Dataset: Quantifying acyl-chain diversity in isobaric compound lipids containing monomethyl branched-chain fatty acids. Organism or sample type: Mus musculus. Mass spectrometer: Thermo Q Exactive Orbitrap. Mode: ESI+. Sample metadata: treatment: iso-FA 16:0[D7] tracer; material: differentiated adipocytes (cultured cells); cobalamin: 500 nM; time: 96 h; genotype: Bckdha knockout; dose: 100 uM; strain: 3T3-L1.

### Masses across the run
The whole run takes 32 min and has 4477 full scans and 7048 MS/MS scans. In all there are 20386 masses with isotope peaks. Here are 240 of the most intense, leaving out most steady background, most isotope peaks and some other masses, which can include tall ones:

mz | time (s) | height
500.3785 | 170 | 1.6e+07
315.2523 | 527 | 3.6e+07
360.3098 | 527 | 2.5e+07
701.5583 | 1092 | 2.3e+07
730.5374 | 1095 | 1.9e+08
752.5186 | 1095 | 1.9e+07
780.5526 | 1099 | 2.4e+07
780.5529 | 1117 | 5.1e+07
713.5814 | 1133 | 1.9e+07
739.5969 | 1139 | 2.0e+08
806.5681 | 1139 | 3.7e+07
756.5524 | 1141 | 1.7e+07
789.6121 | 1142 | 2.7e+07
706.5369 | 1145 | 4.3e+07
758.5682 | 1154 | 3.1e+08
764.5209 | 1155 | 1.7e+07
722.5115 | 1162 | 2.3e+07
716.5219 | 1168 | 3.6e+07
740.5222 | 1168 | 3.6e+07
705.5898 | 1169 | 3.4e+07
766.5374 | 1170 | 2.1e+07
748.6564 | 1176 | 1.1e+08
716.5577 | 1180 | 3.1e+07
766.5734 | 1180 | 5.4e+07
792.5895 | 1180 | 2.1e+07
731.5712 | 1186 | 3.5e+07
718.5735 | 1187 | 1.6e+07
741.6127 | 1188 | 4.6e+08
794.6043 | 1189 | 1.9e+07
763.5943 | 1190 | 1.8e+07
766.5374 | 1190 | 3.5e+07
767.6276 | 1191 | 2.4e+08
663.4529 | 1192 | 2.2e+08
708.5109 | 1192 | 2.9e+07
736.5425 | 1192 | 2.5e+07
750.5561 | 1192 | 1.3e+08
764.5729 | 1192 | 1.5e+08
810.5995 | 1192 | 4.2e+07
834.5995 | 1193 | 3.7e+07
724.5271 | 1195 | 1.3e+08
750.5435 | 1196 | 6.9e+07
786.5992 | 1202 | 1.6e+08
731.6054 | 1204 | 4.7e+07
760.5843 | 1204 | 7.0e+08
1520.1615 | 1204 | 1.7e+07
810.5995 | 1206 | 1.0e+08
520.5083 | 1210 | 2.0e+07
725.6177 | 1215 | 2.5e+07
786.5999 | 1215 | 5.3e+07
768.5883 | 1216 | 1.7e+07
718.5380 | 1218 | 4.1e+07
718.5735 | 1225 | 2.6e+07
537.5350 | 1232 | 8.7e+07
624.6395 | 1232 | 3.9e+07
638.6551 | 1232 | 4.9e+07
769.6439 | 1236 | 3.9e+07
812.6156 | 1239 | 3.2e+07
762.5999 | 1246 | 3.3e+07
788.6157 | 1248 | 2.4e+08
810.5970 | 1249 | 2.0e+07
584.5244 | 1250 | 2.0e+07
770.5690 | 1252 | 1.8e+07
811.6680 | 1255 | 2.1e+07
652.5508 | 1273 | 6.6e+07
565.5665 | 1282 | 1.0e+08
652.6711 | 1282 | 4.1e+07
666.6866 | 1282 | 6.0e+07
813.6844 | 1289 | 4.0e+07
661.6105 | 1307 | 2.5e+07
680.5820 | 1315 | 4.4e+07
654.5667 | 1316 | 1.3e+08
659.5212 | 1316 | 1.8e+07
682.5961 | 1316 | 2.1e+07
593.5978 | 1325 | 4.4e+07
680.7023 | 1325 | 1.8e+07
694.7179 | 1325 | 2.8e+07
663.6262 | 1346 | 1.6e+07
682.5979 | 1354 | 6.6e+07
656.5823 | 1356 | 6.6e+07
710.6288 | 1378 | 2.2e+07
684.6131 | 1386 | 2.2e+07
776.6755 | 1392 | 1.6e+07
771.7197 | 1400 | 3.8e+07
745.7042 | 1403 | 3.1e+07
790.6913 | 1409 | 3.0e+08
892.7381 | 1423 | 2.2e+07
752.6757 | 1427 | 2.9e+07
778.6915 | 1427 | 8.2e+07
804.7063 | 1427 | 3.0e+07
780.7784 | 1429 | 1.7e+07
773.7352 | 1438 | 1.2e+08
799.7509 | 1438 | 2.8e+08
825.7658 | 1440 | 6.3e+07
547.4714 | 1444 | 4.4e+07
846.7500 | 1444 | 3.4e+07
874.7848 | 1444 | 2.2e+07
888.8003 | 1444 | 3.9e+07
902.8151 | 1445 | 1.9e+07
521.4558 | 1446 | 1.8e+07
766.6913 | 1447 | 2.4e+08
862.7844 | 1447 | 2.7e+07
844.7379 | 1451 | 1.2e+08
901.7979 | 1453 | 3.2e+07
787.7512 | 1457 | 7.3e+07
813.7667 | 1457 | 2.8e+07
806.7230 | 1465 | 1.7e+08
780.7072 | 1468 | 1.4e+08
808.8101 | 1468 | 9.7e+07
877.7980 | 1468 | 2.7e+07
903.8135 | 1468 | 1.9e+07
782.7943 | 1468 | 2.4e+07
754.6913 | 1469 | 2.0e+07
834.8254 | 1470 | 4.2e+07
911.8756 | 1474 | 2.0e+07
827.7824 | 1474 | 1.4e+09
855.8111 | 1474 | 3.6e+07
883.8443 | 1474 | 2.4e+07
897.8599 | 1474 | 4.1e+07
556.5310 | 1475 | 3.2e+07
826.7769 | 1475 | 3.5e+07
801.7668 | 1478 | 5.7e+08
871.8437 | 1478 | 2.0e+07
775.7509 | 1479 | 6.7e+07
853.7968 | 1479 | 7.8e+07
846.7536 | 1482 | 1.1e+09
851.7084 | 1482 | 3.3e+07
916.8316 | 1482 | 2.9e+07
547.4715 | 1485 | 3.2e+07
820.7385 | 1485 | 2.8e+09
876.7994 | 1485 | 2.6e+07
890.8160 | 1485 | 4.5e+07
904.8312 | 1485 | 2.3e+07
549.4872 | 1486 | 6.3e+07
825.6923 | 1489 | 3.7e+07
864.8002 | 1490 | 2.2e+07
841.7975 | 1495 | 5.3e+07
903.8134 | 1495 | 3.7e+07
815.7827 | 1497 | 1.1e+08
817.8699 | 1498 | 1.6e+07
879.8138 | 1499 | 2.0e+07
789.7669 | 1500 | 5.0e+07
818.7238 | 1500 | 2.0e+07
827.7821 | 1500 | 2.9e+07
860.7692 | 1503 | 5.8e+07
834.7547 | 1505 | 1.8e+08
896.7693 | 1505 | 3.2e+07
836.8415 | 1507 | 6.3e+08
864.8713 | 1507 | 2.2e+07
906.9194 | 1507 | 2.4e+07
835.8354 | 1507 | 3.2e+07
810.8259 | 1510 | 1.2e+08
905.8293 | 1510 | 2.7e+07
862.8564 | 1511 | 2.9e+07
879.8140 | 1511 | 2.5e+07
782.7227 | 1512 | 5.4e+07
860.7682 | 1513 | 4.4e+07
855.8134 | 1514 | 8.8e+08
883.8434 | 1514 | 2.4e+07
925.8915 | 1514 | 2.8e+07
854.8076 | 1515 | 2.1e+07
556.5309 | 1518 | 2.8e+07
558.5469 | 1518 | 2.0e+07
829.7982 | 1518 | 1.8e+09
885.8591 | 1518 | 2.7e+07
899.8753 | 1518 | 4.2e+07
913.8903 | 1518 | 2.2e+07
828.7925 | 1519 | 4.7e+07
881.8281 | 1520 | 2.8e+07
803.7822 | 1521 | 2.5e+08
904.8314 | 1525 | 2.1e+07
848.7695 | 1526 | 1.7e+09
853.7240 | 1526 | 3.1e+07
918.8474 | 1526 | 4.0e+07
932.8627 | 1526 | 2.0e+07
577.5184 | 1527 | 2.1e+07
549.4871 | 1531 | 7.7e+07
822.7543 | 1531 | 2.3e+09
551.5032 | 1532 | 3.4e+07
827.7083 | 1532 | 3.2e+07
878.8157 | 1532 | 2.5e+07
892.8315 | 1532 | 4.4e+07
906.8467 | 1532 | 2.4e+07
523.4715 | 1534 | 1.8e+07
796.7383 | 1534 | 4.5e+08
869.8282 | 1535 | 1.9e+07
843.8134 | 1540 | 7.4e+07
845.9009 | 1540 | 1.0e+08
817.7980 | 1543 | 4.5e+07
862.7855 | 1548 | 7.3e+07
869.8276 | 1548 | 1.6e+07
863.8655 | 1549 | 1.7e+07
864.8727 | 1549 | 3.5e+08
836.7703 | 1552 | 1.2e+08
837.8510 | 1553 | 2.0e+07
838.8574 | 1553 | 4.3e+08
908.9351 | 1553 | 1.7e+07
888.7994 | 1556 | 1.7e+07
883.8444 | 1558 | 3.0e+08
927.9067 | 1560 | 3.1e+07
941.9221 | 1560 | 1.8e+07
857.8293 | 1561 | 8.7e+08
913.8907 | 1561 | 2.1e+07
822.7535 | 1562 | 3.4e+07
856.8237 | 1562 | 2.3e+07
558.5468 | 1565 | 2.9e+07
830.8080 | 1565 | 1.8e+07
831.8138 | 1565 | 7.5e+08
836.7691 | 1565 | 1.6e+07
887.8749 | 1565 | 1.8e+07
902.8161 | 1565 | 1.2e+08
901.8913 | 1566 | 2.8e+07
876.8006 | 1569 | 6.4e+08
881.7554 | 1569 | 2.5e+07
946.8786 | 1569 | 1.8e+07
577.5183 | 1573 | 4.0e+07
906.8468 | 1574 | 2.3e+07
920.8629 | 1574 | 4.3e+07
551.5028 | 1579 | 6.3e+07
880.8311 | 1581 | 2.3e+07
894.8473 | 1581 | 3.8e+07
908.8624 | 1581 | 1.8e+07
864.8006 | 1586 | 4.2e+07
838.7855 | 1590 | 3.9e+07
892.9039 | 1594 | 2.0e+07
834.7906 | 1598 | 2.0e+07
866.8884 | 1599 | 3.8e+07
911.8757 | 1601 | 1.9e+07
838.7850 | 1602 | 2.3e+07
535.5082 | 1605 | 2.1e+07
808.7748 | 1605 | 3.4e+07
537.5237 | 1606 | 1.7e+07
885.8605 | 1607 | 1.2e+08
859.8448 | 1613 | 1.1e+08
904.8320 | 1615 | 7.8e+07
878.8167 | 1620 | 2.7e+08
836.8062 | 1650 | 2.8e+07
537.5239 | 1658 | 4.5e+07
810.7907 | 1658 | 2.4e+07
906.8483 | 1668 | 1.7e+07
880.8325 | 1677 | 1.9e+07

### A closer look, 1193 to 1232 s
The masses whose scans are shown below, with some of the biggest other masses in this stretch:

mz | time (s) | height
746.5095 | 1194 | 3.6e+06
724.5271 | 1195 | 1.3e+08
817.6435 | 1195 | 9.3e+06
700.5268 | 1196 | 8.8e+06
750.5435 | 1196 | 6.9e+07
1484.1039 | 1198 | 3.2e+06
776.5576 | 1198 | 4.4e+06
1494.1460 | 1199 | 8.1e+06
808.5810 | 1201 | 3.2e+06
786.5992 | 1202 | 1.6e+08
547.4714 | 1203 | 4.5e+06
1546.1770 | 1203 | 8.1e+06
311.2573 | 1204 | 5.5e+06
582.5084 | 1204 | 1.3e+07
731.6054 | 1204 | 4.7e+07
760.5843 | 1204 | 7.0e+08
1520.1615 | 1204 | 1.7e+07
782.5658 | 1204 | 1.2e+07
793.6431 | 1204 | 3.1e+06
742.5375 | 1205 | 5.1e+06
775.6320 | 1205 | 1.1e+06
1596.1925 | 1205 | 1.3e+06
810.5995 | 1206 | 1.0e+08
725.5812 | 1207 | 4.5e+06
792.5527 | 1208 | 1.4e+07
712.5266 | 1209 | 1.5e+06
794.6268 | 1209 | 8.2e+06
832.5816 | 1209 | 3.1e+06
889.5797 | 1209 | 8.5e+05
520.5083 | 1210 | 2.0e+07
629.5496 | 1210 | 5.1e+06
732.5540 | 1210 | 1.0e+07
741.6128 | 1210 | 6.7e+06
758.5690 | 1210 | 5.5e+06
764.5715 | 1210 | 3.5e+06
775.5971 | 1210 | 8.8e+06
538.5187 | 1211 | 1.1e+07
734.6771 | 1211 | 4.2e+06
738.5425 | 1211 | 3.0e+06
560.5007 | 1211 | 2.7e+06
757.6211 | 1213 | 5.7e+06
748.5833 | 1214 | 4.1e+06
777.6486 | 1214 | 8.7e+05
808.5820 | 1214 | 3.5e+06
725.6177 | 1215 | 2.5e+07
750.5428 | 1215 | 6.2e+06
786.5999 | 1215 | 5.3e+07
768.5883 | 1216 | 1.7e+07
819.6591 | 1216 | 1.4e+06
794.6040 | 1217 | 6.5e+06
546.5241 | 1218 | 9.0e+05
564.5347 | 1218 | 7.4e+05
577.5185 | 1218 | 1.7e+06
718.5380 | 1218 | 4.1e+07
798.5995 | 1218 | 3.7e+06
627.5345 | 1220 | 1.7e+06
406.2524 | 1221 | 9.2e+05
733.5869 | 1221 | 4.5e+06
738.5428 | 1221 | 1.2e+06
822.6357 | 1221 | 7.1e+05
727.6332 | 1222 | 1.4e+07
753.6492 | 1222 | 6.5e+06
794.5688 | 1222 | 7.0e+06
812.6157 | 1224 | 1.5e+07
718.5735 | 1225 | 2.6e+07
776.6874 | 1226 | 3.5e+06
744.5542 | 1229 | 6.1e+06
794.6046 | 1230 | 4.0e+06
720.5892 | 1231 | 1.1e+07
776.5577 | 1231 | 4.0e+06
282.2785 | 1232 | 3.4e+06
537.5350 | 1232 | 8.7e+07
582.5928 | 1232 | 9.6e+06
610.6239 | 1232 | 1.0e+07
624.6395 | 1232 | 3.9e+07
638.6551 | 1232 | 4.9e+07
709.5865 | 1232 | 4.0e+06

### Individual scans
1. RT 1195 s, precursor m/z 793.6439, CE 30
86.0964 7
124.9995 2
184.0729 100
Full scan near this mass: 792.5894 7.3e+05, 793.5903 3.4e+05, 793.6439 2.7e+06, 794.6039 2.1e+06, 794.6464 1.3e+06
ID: Likely formula C43H86NO8P ([M+NH4]+, ion C43H90N2O8P+). Confidence 0.92.
Peaks:
  m/z 86.0964 C5H12N+
  m/z 184.0729 C5H15NO4P+

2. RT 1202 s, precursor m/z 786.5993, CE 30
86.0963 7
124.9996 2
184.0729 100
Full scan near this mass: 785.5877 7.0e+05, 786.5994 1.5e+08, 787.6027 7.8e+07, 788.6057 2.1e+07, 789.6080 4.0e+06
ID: The ion is C44H85NO8P+. Confidence 1.00.
Peaks:
  m/z 86.0963 C5H12N+
  m/z 184.0729 C5H15NO4P+

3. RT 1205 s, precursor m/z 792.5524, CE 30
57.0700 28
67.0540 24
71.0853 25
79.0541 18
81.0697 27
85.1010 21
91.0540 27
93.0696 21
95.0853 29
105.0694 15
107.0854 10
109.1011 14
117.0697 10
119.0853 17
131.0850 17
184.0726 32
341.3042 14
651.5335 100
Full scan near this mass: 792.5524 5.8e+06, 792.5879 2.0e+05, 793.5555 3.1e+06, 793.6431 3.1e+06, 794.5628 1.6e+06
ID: The ion is C45H79NO8P+. Confidence 0.99.
Peaks:
  m/z 57.0700 C4H9+
  m/z 67.0540 C5H7+
  m/z 71.0853 C5H11+
  m/z 79.0541 C6H7+
  m/z 81.0697 C6H9+
  m/z 85.1010 C6H13+
  m/z 91.0540 C7H7+
  m/z 93.0696 C7H9+
  m/z 95.0853 C7H11+
  m/z 105.0694 C8H9+
  m/z 107.0854 C8H11+
  m/z 109.1011 C8H13+
  m/z 117.0697 C9H9+
  m/z 119.0853 C9H11+
  m/z 131.0850 C10H11+
  m/z 184.0726 C5H15NO4P+
  m/z 341.3042 C21H41O3+
  m/z 651.5335 C43H71O4+

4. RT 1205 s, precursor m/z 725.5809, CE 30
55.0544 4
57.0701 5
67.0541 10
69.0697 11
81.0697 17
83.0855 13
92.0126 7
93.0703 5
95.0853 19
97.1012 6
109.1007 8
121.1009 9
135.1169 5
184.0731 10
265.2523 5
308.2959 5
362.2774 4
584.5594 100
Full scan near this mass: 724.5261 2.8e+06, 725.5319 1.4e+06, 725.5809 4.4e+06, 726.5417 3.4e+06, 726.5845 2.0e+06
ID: Mass differences fit C2H8NO4P to 584.5594. Fragments with one fitting formula: 135.1169 C10H15+, 121.1009 C9H13+, 109.1007 C8H13+, 97.1012 C7H13+, 95.0853 C7H11+, 93.0703 C7H9+, 83.0855 C6H11+, 81.0697 C6H9+, 69.0697 C5H9+, 67.0541 C5H7+, 57.0701 C4H9+. Ranked ion formulas (unconfirmed): C45H77N2O5+, score 0.14.

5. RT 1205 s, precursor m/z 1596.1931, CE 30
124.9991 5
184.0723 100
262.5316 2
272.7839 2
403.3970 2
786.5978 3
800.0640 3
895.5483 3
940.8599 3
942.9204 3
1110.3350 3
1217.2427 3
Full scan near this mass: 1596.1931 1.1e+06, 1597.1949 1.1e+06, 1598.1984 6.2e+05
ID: Best ion formula, uncertain: C90H169N2O16P2+.
Peaks:
  m/z 124.9991 C2H6O4P+
  m/z 184.0723 C5H15NO4P+

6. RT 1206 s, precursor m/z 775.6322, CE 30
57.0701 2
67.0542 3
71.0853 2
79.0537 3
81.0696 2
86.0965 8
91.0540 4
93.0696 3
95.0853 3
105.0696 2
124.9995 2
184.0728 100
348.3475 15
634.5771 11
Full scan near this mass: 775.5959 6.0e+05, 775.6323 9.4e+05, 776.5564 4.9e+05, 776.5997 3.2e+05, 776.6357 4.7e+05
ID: Likely the lipid SM 38:1;O3 (C43H88N2O7P, [M]+). Confidence 0.80.
Peaks:
  m/z 86.0965 C5H12N+
  m/z 91.0540 C7H7+
  m/z 184.0728 C5H15NO4P+
  m/z 634.5771 C40H76NO4+

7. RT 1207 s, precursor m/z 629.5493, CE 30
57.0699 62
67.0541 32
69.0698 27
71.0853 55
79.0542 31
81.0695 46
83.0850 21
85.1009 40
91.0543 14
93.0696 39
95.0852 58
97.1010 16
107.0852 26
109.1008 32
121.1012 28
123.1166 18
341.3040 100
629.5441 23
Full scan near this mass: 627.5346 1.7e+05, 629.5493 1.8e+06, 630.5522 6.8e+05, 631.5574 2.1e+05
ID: Best ion formula, uncertain: C41H73O4+. Confidence 0.74.
Peaks:
  m/z 57.0699 C4H9+
  m/z 67.0541 C5H7+
  m/z 69.0698 C5H9+
  m/z 71.0853 C5H11+
  m/z 79.0542 C6H7+
  m/z 81.0695 C6H9+
  m/z 83.0850 C6H11+
  m/z 85.1009 C6H13+
  m/z 91.0543 C7H7+
  m/z 93.0696 C7H9+
  m/z 95.0852 C7H11+
  m/z 97.1010 C7H13+
  m/z 107.0852 C8H11+
  m/z 109.1008 C8H13+
  m/z 121.1012 C9H13+
  m/z 123.1166 C9H15+
  m/z 341.3040 C21H41O3+
  m/z 629.5441 C41H73O4+ (precursor)

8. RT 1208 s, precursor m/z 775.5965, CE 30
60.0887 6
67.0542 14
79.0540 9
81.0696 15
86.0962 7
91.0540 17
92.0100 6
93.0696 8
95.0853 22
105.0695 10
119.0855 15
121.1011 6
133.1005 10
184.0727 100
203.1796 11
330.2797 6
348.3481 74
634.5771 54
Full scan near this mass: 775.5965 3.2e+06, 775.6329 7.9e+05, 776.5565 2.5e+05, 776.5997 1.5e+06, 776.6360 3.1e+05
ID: Mass differences fit C2H8NO4P to 634.5771. Fragments with one fitting formula: 133.1005 C10H13+, 121.1011 C9H13+, 119.0855 C9H11+, 105.0695 C8H9+, 95.0853 C7H11+, 93.0696 C7H9+, 91.0540 C7H7+, 86.0962 C5H12N+, 81.0696 C6H9+, 79.0540 C6H7+, 67.0542 C5H7+.

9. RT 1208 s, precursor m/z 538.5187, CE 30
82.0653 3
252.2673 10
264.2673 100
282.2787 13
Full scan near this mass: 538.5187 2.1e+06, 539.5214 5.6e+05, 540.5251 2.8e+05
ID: Cer 18:1;O2/16:0, C34H67NO3, [M+H]+; ceramide by its class-specific fragments.
Peaks:
  m/z 252.2673 C17H34N+
  m/z 264.2673 C18H34N+
  m/z 282.2787 C18H36NO+

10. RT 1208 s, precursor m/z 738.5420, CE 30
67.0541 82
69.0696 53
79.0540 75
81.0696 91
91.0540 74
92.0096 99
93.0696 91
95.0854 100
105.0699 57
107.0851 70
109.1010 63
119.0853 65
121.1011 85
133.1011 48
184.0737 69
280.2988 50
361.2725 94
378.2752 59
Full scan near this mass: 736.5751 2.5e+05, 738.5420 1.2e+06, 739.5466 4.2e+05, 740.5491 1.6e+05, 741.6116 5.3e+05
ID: Level 3: PC O-34:5 | C42H76NO7P | [M+H]+. Sum composition; the individual chains are not resolved.
Peaks:
  m/z 67.0541 C5H7+
  m/z 69.0696 C5H9+
  m/z 79.0540 C6H7+
  m/z 81.0696 C6H9+
  m/z 91.0540 C7H7+
  m/z 93.0696 C7H9+
  m/z 95.0854 C7H11+
  m/z 105.0699 C8H9+
  m/z 107.0851 C8H11+
  m/z 109.1010 C8H13+
  m/z 119.0853 C9H11+
  m/z 121.1011 C9H13+
  m/z 133.1011 C10H13+
  m/z 184.0737 C5H15NO4P+
  m/z 280.2988 C19H38N+
  m/z 361.2725 C23H37O3+
  m/z 378.2752 C19H41NO4P+

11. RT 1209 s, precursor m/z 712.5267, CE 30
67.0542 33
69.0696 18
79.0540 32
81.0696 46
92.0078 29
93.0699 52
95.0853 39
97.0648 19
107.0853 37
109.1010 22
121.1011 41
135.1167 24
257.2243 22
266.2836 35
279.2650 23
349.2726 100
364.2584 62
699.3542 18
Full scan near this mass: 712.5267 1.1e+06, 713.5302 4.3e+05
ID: The ion is C40H75NO7P+. Confidence 0.95.
Peaks:
  m/z 67.0542 C5H7+
  m/z 69.0696 C5H9+
  m/z 79.0540 C6H7+
  m/z 81.0696 C6H9+
  m/z 93.0699 C7H9+
  m/z 95.0853 C7H11+
  m/z 97.0648 C6H9O+
  m/z 107.0853 C8H11+
  m/z 109.1010 C8H13+
  m/z 121.1011 C9H13+
  m/z 135.1167 C10H15+
  m/z 266.2836 C18H36N+
  m/z 349.2726 C22H37O3+

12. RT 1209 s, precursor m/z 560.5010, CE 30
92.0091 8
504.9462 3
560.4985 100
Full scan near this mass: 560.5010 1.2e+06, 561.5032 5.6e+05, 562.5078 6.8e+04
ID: Elutes with scan 9, and together they fit one molecule, C34H67NO3, as [M+H]+ there and [M+Na]+ here. That would make the ion C34H67NNaO3+.

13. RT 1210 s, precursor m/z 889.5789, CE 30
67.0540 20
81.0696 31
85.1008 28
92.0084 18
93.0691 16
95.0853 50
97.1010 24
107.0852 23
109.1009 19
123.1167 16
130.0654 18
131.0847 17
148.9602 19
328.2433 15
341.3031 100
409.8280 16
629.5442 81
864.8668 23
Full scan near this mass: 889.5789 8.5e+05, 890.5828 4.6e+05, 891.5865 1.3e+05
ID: Likely formula C47H85O13P ([M+H]+, ion C47H86O13P+). Confidence 0.91.
Peaks:
  m/z 67.0540 C5H7+
  m/z 81.0696 C6H9+
  m/z 85.1008 C6H13+
  m/z 93.0691 C7H9+
  m/z 95.0853 C7H11+
  m/z 97.1010 C7H13+
  m/z 107.0852 C8H11+
  m/z 109.1009 C8H13+
  m/z 123.1167 C9H15+
  m/z 131.0847 C10H11+
  m/z 341.3031 C21H41O3+

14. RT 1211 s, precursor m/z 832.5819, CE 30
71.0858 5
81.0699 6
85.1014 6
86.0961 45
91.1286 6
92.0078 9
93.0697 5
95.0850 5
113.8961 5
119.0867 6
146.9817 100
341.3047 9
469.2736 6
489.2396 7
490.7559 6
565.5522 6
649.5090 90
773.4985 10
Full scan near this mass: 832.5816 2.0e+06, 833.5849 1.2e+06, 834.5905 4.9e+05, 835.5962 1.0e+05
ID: Likely formula C46H84NO8P ([M+Na]+, ion C46H84NNaO8P+). Confidence 0.81. Likely class: Glycerophospholipids.
Peaks:
  m/z 71.0858 C5H11+
  m/z 81.0699 C6H9+
  m/z 85.1014 C6H13+
  m/z 86.0961 C5H12N+
  m/z 93.0697 C7H9+
  m/z 95.0850 C7H11+
  m/z 146.9817 C2H5NaO4P+
  m/z 341.3047 C21H41O3+
  m/z 565.5522 C37H73O3+

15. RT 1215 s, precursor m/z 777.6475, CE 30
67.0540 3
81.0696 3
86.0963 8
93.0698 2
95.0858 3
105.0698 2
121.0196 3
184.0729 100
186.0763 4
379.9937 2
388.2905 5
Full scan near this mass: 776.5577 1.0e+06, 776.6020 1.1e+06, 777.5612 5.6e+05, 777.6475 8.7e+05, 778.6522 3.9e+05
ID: Tentatively the lipid PC O-35:1 (C43H86NO7P, [M+NH4]+). Confidence 0.70. The spectrum may be mixed.
Peaks:
  m/z 86.0963 C5H12N+
  m/z 184.0729 C5H15NO4P+

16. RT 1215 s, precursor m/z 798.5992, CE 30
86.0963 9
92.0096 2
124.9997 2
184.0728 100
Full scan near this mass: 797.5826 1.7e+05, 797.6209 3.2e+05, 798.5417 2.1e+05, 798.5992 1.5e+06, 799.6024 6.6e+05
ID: The ion is C45H85NO8P+. Confidence 1.00.
Peaks:
  m/z 86.0963 C5H12N+
  m/z 184.0728 C5H15NO4P+

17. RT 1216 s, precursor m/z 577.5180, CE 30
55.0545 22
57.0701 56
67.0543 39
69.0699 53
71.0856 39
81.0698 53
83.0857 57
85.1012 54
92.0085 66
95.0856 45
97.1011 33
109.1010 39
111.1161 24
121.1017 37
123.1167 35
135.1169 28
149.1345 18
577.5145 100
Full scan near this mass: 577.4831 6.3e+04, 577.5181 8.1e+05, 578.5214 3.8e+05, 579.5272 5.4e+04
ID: The ion is C37H69O4+. Confidence 1.00.
Peaks:
  m/z 55.0545 C4H7+
  m/z 57.0701 C4H9+
  m/z 67.0543 C5H7+
  m/z 69.0699 C5H9+
  m/z 71.0856 C5H11+
  m/z 81.0698 C6H9+
  m/z 83.0857 C6H11+
  m/z 85.1012 C6H13+
  m/z 95.0856 C7H11+
  m/z 97.1011 C7H13+
  m/z 109.1010 C8H13+
  m/z 111.1161 C8H15+
  m/z 121.1017 C9H13+
  m/z 123.1167 C9H15+
  m/z 135.1169 C10H15+
  m/z 577.5145 C37H69O4+ (precursor)

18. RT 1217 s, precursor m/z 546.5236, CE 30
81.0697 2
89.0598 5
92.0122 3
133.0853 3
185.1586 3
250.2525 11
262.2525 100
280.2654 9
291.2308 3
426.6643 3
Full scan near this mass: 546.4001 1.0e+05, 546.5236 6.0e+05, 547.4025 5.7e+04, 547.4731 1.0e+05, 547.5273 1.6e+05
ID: Tentatively the lipid Cer 36:2;O2 (C36H69NO3, [M+H-H2O]+). Confidence 0.62.
Peaks:
  m/z 250.2525 C17H32N+
  m/z 262.2525 C18H32N+

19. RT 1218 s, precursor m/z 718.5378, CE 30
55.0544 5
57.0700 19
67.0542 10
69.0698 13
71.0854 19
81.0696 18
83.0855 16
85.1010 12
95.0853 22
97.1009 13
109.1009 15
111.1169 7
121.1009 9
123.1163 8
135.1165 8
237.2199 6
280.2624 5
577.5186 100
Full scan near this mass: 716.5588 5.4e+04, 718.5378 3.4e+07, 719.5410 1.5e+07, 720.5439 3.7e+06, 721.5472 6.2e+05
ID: Lipid: PE 34:1 (C39H76NO8P, [M+H]+).
Peaks:
  m/z 55.0544 C4H7+
  m/z 57.0700 C4H9+
  m/z 67.0542 C5H7+
  m/z 69.0698 C5H9+
  m/z 71.0854 C5H11+
  m/z 81.0696 C6H9+
  m/z 83.0855 C6H11+
  m/z 85.1010 C6H13+
  m/z 95.0853 C7H11+
  m/z 97.1009 C7H13+
  m/z 109.1009 C8H13+
  m/z 111.1169 C8H15+
  m/z 121.1009 C9H13+
  m/z 123.1163 C9H15+
  m/z 135.1165 C10H15+
  m/z 237.2199 C16H29O+
  m/z 280.2624 C18H34NO+
  m/z 577.5186 C37H69O4+

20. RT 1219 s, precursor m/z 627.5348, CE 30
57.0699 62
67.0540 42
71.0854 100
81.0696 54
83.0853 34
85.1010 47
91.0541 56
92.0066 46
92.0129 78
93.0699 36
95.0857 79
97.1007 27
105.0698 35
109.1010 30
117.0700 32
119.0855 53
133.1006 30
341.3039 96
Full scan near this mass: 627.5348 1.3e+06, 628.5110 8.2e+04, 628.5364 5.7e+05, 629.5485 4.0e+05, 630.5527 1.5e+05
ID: Best ion formula, uncertain: C41H71O4+. Confidence 0.59.
Peaks:
  m/z 57.0699 C4H9+
  m/z 67.0540 C5H7+
  m/z 71.0854 C5H11+
  m/z 81.0696 C6H9+
  m/z 83.0853 C6H11+
  m/z 85.1010 C6H13+
  m/z 91.0541 C7H7+
  m/z 93.0699 C7H9+
  m/z 95.0857 C7H11+
  m/z 97.1007 C7H13+
  m/z 105.0698 C8H9+
  m/z 109.1010 C8H13+
  m/z 117.0700 C9H9+
  m/z 119.0855 C9H11+
  m/z 133.1006 C10H13+
  m/z 341.3039 C21H41O3+

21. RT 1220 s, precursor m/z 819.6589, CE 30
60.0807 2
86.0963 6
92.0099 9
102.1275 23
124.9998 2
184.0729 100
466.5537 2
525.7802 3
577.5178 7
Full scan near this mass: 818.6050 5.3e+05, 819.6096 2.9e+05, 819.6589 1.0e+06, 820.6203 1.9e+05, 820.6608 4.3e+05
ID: Best ion formula, uncertain: C45H92N2O8P+. This scan alone may not settle the call. Confidence 0.72.
Peaks:
  m/z 86.0963 C5H12N+
  m/z 102.1275 C6H16N+
  m/z 184.0729 C5H15NO4P+
  m/z 577.5178 C37H69O4+

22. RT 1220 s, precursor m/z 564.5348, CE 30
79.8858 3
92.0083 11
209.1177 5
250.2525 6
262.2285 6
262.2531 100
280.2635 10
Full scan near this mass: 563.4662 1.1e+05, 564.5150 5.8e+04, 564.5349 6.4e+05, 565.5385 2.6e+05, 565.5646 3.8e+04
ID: Tentatively the lipid Cer 36:2;O2 (C36H69NO3, [M+H]+). Confidence 0.63.
Peaks:
  m/z 209.1177 C12H17O3+
  m/z 250.2525 C17H32N+
  m/z 262.2531 C18H32N+
  m/z 280.2635 C18H34NO+

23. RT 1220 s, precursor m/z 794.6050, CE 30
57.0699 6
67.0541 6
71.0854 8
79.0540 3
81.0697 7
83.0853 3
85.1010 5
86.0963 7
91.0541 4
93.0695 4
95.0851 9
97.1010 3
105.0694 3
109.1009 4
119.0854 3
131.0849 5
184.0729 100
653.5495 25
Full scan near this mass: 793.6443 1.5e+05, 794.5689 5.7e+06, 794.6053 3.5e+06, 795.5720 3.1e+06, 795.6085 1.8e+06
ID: Likely formula C46H84NO7P ([M+H]+, ion C46H85NO7P+). Confidence 0.81. The spectrum may be mixed.
Peaks:
  m/z 57.0699 C4H9+
  m/z 67.0541 C5H7+
  m/z 71.0854 C5H11+
  m/z 81.0697 C6H9+
  m/z 85.1010 C6H13+
  m/z 86.0963 C5H12N+
  m/z 91.0541 C7H7+
  m/z 93.0695 C7H9+
  m/z 95.0851 C7H11+
  m/z 109.1009 C8H13+
  m/z 131.0849 C10H11+
  m/z 184.0729 C5H15NO4P+
  m/z 653.5495 C43H73O4+

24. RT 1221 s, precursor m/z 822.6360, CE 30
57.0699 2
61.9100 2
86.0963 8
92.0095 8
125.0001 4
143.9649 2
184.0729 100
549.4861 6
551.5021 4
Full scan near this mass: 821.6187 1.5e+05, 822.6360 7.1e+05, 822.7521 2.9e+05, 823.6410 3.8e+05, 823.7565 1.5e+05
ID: Lipid: PC O-40:5 (C48H88NO7P, [M+H]+).
Peaks:
  m/z 86.0963 C5H12N+
  m/z 125.0001 C2H6O4P+
  m/z 184.0729 C5H15NO4P+
  m/z 549.4861 C35H65O4+
  m/z 551.5021 C35H67O4+

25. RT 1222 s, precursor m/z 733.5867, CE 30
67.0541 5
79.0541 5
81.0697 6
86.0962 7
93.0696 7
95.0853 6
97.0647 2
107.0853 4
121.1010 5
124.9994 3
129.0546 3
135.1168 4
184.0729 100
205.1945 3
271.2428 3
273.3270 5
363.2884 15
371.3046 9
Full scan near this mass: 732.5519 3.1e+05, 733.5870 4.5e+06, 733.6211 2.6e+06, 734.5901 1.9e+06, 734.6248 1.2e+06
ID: Fragments with one fitting formula: 95.0853 C7H11+, 93.0696 C7H9+, 86.0962 C5H12N+, 81.0697 C6H9+, 67.0541 C5H7+. Ranked ion formulas (unconfirmed): C40H82N2O7P+, score 0.19.

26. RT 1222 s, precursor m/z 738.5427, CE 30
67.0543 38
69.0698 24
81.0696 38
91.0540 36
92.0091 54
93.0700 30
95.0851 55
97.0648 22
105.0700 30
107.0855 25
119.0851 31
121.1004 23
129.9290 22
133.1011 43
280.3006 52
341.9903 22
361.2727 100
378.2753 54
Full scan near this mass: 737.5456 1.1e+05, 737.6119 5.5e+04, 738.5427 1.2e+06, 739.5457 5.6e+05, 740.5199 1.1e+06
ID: Best ion formula, uncertain: C42H77NO7P+.
Peaks:
  m/z 67.0543 C5H7+
  m/z 69.0698 C5H9+
  m/z 81.0696 C6H9+
  m/z 91.0540 C7H7+
  m/z 93.0700 C7H9+
  m/z 95.0851 C7H11+
  m/z 97.0648 C6H9O+
  m/z 105.0700 C8H9+
  m/z 107.0855 C8H11+
  m/z 119.0851 C9H11+
  m/z 121.1004 C9H13+
  m/z 133.1011 C10H13+
  m/z 361.2727 C23H37O3+
  m/z 378.2753 C19H41NO4P+

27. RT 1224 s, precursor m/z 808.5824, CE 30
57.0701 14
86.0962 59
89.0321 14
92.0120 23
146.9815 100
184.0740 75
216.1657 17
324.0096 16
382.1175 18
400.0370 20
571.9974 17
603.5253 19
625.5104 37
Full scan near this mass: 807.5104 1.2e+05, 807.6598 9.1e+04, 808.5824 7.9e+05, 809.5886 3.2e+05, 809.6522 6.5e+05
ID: Best ion formula, uncertain: C44H84NNaO8P+. Confidence 0.75. Likely class: Glycerophospholipids. This scan alone may not settle the call.
Peaks:
  m/z 57.0701 C4H9+
  m/z 86.0962 C5H12N+
  m/z 146.9815 C2H5NaO4P+

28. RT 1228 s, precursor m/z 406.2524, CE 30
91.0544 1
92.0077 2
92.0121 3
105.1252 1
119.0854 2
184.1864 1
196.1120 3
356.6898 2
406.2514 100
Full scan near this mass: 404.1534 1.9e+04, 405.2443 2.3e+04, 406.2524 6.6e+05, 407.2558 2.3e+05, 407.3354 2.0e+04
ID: Best ion formula, uncertain: C30H32N+. This scan alone may not settle the call.

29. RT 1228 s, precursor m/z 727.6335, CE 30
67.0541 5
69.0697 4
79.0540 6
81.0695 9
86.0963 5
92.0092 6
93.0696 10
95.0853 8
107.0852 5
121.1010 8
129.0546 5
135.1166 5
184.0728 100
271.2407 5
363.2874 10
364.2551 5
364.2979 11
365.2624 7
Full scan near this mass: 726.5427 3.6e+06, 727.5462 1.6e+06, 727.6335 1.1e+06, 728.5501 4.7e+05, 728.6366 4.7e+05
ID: Fragments with one fitting formula: 135.1166 C10H15+, 129.0546 C6H9O3+, 121.1010 C9H13+, 95.0853 C7H11+, 93.0696 C7H9+, 86.0963 C5H12N+, 81.0695 C6H9+, 79.0540 C6H7+, 67.0541 C5H7+. The spectrum may be mixed.

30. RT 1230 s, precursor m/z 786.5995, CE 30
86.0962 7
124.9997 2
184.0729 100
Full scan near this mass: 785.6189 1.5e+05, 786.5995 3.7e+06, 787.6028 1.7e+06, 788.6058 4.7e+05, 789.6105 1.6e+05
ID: [M+H]+ of PC 36:2, C44H84NO8P (rule-based lipid annotation).
Peaks:
  m/z 86.0962 C5H12N+
  m/z 184.0729 C5H15NO4P+

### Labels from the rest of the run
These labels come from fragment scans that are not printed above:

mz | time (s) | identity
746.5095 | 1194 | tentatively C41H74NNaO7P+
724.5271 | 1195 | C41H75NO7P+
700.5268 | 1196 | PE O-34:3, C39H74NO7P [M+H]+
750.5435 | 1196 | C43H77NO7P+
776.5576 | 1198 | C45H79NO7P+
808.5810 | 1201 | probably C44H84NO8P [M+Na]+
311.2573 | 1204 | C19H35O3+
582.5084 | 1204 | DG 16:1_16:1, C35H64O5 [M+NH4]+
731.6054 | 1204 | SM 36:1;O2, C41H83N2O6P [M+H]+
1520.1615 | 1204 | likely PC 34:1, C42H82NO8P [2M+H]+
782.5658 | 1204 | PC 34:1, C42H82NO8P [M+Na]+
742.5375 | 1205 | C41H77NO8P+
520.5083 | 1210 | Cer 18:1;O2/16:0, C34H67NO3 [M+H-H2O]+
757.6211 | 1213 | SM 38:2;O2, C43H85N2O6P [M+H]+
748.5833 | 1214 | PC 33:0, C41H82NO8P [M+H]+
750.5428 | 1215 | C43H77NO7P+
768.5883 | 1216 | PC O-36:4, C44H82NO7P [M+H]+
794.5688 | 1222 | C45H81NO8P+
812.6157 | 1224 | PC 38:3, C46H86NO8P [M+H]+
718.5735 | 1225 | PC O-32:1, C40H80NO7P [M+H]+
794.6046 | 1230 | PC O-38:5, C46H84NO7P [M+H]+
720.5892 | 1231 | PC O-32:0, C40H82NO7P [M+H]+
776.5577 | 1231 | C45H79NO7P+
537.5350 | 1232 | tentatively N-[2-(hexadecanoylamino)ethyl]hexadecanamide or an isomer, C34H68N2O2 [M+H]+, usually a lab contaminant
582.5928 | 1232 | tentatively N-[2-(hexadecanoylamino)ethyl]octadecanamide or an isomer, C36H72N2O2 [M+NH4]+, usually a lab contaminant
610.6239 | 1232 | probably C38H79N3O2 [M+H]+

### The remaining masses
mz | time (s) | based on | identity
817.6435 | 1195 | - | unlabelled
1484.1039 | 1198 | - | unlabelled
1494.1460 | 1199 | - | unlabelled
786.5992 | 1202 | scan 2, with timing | probably [M+H]+ of the molecule that gives 808.5810 (C44H84NO8P)
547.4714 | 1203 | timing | probably [M+H-H2O]+ of the molecule that gives 582.5084 (DG 16:1_16:1)
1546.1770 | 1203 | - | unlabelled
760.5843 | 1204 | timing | probably [M+H]+ of the molecule that gives 782.5658 (PC 34:1)
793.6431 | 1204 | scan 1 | probably C43H86NO8P [M+NH4]+
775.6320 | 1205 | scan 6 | likely SM 38:1;O3, C43H88N2O7P [M]+
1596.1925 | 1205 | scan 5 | tentatively C90H169N2O16P2+
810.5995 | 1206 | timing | probably [M+H]+ of the molecule that gives 832.5816 (C46H84NO8P)
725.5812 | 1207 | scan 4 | unlabelled
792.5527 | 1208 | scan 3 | C45H79NO8P+
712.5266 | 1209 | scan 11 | C40H75NO7P+
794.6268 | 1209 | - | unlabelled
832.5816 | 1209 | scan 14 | probably C46H84NO8P [M+Na]+
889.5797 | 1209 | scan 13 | probably C47H85O13P [M+H]+
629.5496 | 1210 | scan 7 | tentatively C41H73O4+
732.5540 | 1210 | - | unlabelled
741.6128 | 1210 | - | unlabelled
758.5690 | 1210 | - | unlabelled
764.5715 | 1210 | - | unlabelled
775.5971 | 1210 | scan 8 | unlabelled
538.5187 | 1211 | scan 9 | Cer 18:1;O2/16:0, C34H67NO3 [M+H]+
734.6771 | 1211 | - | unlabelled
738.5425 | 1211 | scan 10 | PC O-34:5, C42H76NO7P [M+H]+
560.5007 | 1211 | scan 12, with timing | probably [M+Na]+ of the molecule that gives 538.5187 (Cer 18:1;O2/16:0)
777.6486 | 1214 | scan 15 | tentatively PC O-35:1, C43H86NO7P [M+NH4]+ (the spectrum may be mixed)
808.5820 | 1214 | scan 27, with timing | probably [M+Na]+ of the molecule that gives 786.5999 (PC 36:2)
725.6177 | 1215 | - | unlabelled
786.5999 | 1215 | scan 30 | PC 36:2, C44H84NO8P [M+H]+
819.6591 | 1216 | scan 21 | tentatively C45H92N2O8P+
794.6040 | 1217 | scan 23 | probably C46H84NO7P [M+H]+ (the spectrum may be mixed)
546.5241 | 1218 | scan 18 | tentatively Cer 36:2;O2, C36H69NO3 [M+H-H2O]+
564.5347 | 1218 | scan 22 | tentatively Cer 36:2;O2, C36H69NO3 [M+H]+
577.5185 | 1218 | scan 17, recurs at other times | C37H69O4+ (perhaps background, or a peak's tail)
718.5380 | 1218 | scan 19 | PE 34:1, C39H76NO8P [M+H]+
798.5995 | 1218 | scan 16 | C45H85NO8P+
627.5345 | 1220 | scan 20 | tentatively C41H71O4+
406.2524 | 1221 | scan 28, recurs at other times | tentatively C30H32N+ (perhaps background, or a peak's tail)
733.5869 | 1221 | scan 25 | unlabelled
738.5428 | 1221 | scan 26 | tentatively C42H77NO7P+
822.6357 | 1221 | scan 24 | PC O-40:5, C48H88NO7P [M+H]+
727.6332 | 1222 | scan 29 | unlabelled
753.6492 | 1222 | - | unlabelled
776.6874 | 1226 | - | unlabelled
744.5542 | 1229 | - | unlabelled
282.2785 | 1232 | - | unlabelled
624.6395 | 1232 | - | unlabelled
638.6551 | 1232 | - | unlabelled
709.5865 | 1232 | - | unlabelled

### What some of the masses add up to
- At 1201 s, 2 masses probably come from one molecule, C44H84NO8P: 808.5810 [M+Na]+ and 786.5992 [M+H]+.
- At 1204 s, 2 masses probably come from one molecule, DG 16:1_16:1 (C35H64O5): 582.5084 [M+NH4]+ and 547.4714 [M+H-H2O]+.
- At 1204 s, 2 masses probably come from one molecule, PC 34:1 (C42H82NO8P): 782.5658 [M+Na]+ and 760.5843 [M+H]+.
- At 1209 s, 2 masses probably come from one molecule, C46H84NO8P: 832.5816 [M+Na]+ and 810.5995 [M+H]+.
- At 1211 s, 2 masses probably come from one molecule, Cer 18:1;O2/16:0 (C34H67NO3): 538.5187 [M+H]+ and 560.5007 [M+Na]+.
- At 1215 s, 2 masses probably come from one molecule, PC 36:2 (C44H84NO8P): 786.5999 [M+H]+ and 808.5820 [M+Na]+.